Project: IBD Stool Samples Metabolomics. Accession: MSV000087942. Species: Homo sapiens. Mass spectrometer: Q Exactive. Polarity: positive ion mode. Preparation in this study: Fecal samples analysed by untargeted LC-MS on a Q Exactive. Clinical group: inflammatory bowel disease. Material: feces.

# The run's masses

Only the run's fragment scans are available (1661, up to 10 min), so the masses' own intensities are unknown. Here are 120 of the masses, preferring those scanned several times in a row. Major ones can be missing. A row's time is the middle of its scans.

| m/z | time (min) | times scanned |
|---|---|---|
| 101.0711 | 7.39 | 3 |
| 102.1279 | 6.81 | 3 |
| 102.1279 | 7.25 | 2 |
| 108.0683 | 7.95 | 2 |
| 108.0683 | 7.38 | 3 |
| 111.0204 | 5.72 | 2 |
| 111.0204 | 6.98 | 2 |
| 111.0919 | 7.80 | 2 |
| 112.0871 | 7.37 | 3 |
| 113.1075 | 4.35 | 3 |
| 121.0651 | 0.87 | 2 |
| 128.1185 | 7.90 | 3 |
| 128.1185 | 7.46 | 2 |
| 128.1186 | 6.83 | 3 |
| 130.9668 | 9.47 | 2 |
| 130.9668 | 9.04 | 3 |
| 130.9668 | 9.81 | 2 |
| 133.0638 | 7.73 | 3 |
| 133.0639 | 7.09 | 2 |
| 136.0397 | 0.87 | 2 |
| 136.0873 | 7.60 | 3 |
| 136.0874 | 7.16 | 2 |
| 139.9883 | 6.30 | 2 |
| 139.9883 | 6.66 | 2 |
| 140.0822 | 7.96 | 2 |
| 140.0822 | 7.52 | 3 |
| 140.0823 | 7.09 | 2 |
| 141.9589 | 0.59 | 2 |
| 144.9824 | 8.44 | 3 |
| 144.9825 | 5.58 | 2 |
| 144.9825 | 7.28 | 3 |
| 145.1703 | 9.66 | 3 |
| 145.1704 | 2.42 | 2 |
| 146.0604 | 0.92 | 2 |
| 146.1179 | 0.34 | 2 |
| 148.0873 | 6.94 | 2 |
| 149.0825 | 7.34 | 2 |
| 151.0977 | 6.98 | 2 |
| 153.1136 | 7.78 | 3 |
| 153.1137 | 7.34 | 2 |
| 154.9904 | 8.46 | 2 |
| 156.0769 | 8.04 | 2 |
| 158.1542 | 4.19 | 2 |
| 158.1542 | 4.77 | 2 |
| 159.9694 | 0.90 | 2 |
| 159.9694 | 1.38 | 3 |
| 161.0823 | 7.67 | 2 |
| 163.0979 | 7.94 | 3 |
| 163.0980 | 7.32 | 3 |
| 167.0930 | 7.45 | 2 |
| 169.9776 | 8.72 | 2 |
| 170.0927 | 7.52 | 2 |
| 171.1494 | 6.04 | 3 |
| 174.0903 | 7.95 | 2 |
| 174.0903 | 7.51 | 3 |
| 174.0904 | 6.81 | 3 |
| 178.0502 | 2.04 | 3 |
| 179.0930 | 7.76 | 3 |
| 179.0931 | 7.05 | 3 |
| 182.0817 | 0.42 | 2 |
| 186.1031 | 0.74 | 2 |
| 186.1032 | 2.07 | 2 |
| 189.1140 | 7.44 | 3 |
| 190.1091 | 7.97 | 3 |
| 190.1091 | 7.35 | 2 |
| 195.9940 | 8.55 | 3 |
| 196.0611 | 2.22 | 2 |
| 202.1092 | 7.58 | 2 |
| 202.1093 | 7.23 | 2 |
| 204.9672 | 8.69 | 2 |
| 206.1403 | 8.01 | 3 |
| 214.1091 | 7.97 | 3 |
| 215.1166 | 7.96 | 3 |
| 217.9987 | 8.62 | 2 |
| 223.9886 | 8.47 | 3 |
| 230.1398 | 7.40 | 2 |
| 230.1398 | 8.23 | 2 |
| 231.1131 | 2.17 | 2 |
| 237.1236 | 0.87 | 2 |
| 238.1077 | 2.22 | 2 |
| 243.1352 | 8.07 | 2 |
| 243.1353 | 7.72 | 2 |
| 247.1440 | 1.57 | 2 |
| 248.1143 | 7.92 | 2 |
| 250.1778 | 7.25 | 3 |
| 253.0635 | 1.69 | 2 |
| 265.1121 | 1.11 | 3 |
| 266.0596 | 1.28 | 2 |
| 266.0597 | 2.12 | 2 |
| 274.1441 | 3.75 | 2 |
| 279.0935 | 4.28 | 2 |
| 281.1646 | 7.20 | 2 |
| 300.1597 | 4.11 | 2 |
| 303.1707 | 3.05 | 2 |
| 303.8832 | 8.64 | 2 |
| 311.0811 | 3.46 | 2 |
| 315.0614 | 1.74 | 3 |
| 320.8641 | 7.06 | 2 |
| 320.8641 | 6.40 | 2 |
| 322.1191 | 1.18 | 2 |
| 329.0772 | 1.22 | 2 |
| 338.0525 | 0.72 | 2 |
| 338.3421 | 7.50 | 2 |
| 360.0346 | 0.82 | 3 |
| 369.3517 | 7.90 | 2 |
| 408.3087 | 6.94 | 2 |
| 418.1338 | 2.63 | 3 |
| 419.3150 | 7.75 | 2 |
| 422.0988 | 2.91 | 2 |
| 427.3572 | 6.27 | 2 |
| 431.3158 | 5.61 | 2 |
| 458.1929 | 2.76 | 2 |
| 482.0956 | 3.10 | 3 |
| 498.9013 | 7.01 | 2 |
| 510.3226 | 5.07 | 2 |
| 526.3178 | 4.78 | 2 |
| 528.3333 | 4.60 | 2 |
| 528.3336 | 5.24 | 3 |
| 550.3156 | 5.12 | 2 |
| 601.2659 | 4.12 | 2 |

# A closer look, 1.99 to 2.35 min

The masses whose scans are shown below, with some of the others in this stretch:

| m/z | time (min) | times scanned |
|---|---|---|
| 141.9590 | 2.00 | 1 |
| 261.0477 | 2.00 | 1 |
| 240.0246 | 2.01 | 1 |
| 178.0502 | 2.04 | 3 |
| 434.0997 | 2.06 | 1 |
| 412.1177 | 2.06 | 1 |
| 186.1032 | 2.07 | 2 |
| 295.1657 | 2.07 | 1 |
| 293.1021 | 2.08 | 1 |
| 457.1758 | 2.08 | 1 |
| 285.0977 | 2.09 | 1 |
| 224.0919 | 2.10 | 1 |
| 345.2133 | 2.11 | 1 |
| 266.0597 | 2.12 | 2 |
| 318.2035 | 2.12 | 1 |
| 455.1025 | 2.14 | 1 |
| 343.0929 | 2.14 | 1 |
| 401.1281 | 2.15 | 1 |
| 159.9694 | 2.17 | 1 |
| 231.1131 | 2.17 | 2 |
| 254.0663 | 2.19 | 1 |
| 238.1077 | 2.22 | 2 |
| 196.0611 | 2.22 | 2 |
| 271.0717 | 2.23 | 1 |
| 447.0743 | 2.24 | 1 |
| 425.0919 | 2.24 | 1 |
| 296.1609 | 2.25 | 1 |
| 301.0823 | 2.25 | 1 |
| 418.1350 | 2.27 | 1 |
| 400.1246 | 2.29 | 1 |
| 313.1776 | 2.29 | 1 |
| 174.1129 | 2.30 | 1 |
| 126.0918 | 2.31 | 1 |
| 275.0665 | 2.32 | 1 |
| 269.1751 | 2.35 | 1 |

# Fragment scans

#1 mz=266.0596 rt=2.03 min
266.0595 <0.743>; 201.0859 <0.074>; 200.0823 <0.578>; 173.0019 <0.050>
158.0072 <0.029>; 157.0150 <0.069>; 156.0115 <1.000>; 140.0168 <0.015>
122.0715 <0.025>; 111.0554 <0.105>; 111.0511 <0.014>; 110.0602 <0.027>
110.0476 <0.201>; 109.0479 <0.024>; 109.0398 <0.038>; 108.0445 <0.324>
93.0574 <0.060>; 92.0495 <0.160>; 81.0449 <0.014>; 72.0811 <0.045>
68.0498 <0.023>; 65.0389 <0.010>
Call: Fragments: 200.0823 C11H10N3O+, 173.0019 C5H5N2O3S+, 156.0115 C6H6NO2S+, 111.0554 C5H7N2O+, 108.0445 C6H6NO+, 92.0495 C6H6N+. Likely formula C11H11N3O3S ([M+H]+, ion C11H12N3O3S+). Confidence 0.98. Likely class: Benzene and substituted derivatives.
Ranked candidates for C11H11N3O3S [M+H]+:
  5-Hydroxysulfapyridine, Nc1ccc(S(=O)(=O)Nc2ccc(O)cn2)cc1 (0.28)
  Nc1ccc(S(=O)(=O)Nc2ncccc2O)cc1 (in silico) (0.05)
  something else (0.67)

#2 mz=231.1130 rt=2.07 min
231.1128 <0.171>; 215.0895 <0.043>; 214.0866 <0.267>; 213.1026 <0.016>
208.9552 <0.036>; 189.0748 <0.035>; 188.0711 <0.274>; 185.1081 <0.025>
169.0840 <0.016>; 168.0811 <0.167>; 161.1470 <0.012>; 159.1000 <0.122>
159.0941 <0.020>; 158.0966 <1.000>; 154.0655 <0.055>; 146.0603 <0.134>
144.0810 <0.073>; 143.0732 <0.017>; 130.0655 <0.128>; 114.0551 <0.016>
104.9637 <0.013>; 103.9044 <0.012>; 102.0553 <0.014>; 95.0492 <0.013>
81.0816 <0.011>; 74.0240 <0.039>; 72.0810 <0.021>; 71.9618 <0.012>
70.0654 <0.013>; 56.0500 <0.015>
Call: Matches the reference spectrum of Tetrahydroharman-3-carboxylic acid. Formula C13H14N2O2, ion [M+H]+, structure CC1NC(C(=O)O)Cc2c1[nH]c1ccccc21. (Harmala alkaloids)

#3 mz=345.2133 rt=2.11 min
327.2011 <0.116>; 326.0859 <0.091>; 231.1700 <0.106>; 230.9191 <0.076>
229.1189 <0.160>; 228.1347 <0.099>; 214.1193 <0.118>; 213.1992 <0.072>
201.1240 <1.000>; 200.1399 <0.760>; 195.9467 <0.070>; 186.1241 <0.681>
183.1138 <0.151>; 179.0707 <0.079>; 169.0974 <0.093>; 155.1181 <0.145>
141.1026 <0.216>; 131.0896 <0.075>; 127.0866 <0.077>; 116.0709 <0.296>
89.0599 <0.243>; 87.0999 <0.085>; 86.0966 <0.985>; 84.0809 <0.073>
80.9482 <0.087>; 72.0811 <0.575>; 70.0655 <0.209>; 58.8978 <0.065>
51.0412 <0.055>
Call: Peaks explained: 201.1240 C9H17N2O3+, 200.1399 C9H18N3O2+, 86.0966 C5H12N+. Likely formula C15H28N4O5 ([M+H]+, ion C15H29N4O5+). Confidence 0.96.

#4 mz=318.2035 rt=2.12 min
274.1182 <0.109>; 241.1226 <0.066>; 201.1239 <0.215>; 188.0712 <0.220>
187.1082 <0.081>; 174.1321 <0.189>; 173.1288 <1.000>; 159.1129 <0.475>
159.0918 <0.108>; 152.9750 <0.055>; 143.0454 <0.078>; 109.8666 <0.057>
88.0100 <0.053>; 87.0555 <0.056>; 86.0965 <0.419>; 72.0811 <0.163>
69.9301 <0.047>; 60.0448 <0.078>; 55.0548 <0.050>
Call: Likely formula C14H27N3O5 ([M+H]+, ion C14H28N3O5+). Confidence 0.94. Likely class: Carboxylic acids and derivatives.
Ranked candidates for C14H27N3O5 [M+H]+:
  Ser-Val-Ile, CCC(C)C(NC(=O)C(NC(=O)C(N)CO)C(C)C)C(=O)O (0.20)
  Ser-Val-Leu, CC(C)CC(NC(=O)C(NC(=O)C(N)CO)C(C)C)C(=O)O (0.15)
  Ser-Leu-Val, CC(C)CC(NC(=O)C(N)CO)C(=O)NC(C(=O)O)C(C)C (0.07)
  something else (0.58)

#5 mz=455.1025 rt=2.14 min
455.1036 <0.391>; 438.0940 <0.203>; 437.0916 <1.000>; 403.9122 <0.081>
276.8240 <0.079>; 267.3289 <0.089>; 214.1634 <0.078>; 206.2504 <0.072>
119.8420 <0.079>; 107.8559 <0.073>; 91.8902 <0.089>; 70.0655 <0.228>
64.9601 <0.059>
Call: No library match. Candidate ion formulas, none certain: C21H19N4O6S+ 0.45. Mass differences fit H2O to 437.0916. Fragments with one fitting formula: 70.0655 C4H8N+. Often a marker: 70.0655 (proline immonium); isomers are possible.

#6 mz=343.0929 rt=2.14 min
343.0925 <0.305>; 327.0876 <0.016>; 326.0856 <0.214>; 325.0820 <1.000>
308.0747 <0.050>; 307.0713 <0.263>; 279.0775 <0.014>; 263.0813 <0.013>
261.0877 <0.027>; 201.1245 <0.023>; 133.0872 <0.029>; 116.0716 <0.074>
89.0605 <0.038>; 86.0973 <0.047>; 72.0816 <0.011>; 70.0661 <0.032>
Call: Likely formula C17H14N2O6 ([M+H]+, ion C17H15N2O6+). Confidence 0.71.

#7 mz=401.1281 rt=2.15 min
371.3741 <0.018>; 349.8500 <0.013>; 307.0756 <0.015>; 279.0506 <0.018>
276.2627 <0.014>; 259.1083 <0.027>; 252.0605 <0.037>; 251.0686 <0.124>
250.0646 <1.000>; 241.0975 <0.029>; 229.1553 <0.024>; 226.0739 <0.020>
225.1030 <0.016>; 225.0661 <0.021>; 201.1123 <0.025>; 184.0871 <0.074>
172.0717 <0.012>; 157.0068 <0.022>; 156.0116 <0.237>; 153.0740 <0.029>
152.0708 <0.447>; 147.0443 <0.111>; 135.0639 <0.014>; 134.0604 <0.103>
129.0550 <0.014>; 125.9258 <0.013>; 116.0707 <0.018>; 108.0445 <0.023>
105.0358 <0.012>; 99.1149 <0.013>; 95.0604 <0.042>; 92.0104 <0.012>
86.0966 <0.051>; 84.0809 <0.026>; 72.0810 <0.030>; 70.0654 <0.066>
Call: Assigned ions: 250.0646 C11H12N3O2S+, 156.0116 C6H6NO2S+, 152.0708 C8H10NO2+. Likely formula C19H20N4O4S ([M+H]+, ion C19H21N4O4S+). Confidence 0.94.
Ranked candidates for C19H20N4O4S [M+H]+:
  Cc1ncc(CO)c(CNc2ccc(S(=O)(=O)Nc3ccccn3)cc2)c1O (in silico) (0.22)
  something else (0.78)

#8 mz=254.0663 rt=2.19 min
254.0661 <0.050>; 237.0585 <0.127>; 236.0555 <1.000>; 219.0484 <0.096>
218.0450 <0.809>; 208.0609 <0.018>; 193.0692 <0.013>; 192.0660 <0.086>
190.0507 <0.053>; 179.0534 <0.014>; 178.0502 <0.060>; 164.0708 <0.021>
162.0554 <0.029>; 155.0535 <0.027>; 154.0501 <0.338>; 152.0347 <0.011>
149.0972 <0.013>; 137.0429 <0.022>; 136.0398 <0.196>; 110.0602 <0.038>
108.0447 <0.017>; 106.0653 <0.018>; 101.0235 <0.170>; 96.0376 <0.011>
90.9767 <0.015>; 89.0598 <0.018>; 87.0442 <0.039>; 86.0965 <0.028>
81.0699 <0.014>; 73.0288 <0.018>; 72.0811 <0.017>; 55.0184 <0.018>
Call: Peaks explained: 236.0555 C11H10NO5+, 218.0450 C11H8NO4+, 192.0660 C10H10NO3+, 154.0501 C7H8NO3+, 136.0398 C7H6NO2+, 101.0235 C4H5O3+. Ion formula C11H12NO6+; adduct and structure open. Confidence 1.00. Likely class: Benzene and substituted derivatives.

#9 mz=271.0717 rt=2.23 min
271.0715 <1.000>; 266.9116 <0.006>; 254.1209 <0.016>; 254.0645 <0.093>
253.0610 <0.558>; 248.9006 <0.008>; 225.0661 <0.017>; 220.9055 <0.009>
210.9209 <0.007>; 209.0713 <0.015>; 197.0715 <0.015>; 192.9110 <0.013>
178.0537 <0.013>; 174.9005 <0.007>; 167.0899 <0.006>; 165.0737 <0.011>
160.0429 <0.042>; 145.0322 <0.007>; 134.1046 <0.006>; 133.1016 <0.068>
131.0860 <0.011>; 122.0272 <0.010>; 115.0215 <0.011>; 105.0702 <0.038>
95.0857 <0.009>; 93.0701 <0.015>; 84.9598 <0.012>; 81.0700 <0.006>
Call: Likely formula C14H10N2O4 ([M+H]+, ion C14H11N2O4+). Confidence 0.91.

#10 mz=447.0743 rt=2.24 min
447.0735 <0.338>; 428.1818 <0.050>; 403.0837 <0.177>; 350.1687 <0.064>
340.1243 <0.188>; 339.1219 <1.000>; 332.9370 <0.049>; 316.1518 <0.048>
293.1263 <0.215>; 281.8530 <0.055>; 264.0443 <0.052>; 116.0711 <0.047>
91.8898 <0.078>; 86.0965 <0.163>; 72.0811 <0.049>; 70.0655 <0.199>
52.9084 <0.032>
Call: Likely formula C20H16N4O5S ([M+Na]+, ion C20H16N4NaO5S+). This ion alone may not settle the call. Confidence 0.84.

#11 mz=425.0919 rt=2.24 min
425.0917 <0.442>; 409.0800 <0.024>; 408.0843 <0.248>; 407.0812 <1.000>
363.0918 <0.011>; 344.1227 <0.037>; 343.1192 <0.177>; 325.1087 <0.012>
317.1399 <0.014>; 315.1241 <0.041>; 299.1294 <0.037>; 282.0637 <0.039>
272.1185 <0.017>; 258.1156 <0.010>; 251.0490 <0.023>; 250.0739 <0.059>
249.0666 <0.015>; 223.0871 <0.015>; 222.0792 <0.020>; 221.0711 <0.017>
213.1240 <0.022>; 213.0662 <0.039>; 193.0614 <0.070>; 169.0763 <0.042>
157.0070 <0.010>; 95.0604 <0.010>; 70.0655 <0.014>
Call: Appears at about the same time as scan 10, and together they fit one molecule, C20H16N4O5S, as [M+Na]+ there and [M+H]+ here. The ion is then C20H17N4O5S+.

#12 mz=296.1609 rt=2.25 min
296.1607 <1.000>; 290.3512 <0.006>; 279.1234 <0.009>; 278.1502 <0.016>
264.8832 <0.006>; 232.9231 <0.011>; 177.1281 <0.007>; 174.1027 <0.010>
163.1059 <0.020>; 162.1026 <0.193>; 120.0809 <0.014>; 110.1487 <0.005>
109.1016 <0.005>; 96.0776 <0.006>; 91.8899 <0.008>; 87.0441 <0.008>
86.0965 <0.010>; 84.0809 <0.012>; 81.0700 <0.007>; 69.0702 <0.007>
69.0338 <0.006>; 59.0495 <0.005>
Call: Tentative composition C14H22N3O4+. Confidence 0.66.

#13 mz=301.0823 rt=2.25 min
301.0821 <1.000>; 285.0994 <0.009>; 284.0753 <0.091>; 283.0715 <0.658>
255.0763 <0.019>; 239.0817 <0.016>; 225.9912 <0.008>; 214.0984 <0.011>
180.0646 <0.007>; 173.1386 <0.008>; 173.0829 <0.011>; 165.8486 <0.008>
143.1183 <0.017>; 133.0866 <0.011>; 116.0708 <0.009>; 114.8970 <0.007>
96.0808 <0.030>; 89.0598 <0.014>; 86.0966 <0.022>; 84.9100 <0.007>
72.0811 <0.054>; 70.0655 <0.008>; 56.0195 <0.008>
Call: Likely formula C15H12N2O5 ([M+H]+, ion C15H13N2O5+). Confidence 0.97.
Ranked candidates for C15H12N2O5 [M+H]+:
  CN(C)c1ccc2nc3c(C(=O)O)cc(=O)c(O)c-3oc2c1 (0.43)
  something else (0.57)

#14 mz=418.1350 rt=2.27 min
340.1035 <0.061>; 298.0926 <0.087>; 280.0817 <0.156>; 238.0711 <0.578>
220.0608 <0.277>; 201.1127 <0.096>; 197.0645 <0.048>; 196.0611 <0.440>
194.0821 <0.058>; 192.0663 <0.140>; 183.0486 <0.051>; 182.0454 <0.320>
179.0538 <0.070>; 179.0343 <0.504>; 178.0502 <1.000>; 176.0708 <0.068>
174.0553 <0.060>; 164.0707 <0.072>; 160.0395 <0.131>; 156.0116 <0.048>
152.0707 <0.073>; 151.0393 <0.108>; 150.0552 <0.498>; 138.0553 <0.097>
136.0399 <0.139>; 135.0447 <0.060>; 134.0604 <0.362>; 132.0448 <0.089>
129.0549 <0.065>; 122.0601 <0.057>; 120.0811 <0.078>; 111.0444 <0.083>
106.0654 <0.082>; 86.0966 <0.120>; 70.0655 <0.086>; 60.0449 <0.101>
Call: Ion formula C17H24NO11+; adduct and structure open. Confidence 1.00.

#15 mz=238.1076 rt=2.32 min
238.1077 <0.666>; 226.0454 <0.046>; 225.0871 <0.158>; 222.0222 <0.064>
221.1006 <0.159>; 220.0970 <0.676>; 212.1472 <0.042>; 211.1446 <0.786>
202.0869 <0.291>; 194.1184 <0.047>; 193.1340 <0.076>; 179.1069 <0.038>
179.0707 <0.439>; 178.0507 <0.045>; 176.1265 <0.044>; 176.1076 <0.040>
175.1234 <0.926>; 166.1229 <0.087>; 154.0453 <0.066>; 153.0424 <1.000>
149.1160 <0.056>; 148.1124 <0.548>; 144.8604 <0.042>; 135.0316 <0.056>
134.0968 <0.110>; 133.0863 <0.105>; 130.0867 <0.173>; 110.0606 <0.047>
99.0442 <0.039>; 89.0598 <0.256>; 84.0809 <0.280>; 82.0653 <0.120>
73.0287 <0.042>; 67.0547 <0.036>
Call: Fragment formulas: 220.0970 C12H14NO3+, 179.0707 C10H11O3+, 148.1124 C10H14N+. Likely formula C12H15NO4 ([M+H]+, ion C12H16NO4+). Confidence 0.87.

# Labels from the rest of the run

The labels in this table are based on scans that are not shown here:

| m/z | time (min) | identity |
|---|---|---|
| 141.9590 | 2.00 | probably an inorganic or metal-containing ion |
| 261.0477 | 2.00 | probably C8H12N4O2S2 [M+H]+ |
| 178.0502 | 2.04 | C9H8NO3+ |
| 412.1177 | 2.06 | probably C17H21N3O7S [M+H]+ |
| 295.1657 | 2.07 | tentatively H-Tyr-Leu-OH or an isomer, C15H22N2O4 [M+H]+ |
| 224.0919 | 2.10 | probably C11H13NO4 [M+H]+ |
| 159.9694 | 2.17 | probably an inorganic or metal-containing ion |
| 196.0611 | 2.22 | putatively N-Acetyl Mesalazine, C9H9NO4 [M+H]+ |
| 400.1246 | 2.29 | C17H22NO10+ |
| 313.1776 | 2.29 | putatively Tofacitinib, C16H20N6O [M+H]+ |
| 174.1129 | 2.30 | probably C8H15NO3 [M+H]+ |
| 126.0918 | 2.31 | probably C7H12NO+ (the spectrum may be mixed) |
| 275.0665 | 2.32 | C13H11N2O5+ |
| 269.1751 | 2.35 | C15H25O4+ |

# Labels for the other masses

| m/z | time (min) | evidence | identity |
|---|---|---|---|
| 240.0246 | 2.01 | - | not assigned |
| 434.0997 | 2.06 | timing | probably [M+Na]+ of the molecule that gives 412.1177 (C17H21N3O7S) |
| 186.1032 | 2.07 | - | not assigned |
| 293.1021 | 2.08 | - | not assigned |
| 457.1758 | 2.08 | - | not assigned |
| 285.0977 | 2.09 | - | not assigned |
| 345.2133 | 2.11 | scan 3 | probably C15H28N4O5 [M+H]+ |
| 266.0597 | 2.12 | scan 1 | probably C11H11N3O3S [M+H]+ |
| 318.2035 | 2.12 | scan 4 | probably C14H27N3O5 [M+H]+ |
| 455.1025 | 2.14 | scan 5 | not assigned |
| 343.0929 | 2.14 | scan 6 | probably C17H14N2O6 [M+H]+ |
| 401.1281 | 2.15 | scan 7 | probably C19H20N4O4S [M+H]+ |
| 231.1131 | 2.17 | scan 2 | putatively Tetrahydroharman-3-carboxylic acid, C13H14N2O2 [M+H]+ |
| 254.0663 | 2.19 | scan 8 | C11H12NO6+ |
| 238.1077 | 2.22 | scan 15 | probably C12H15NO4 [M+H]+ |
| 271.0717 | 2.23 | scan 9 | probably C14H10N2O4 [M+H]+ |
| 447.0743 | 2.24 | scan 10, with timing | probably [M+Na]+ of the molecule that gives 425.0919 (C20H16N4O5S) |
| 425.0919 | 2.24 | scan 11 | probably C20H16N4O5S [M+H]+ |
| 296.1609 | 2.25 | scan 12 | tentatively C14H22N3O4+ |
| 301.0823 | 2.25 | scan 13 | probably C15H12N2O5 [M+H]+ |
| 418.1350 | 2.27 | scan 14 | C17H24NO11+ |

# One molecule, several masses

- At 2.06 min, 2 masses probably come from one molecule, C17H21N3O7S: 412.1177 [M+H]+ and 434.0997 [M+Na]+.
- At 2.24 min, 2 masses probably come from one molecule, C20H16N4O5S: 425.0919 [M+H]+ and 447.0743 [M+Na]+.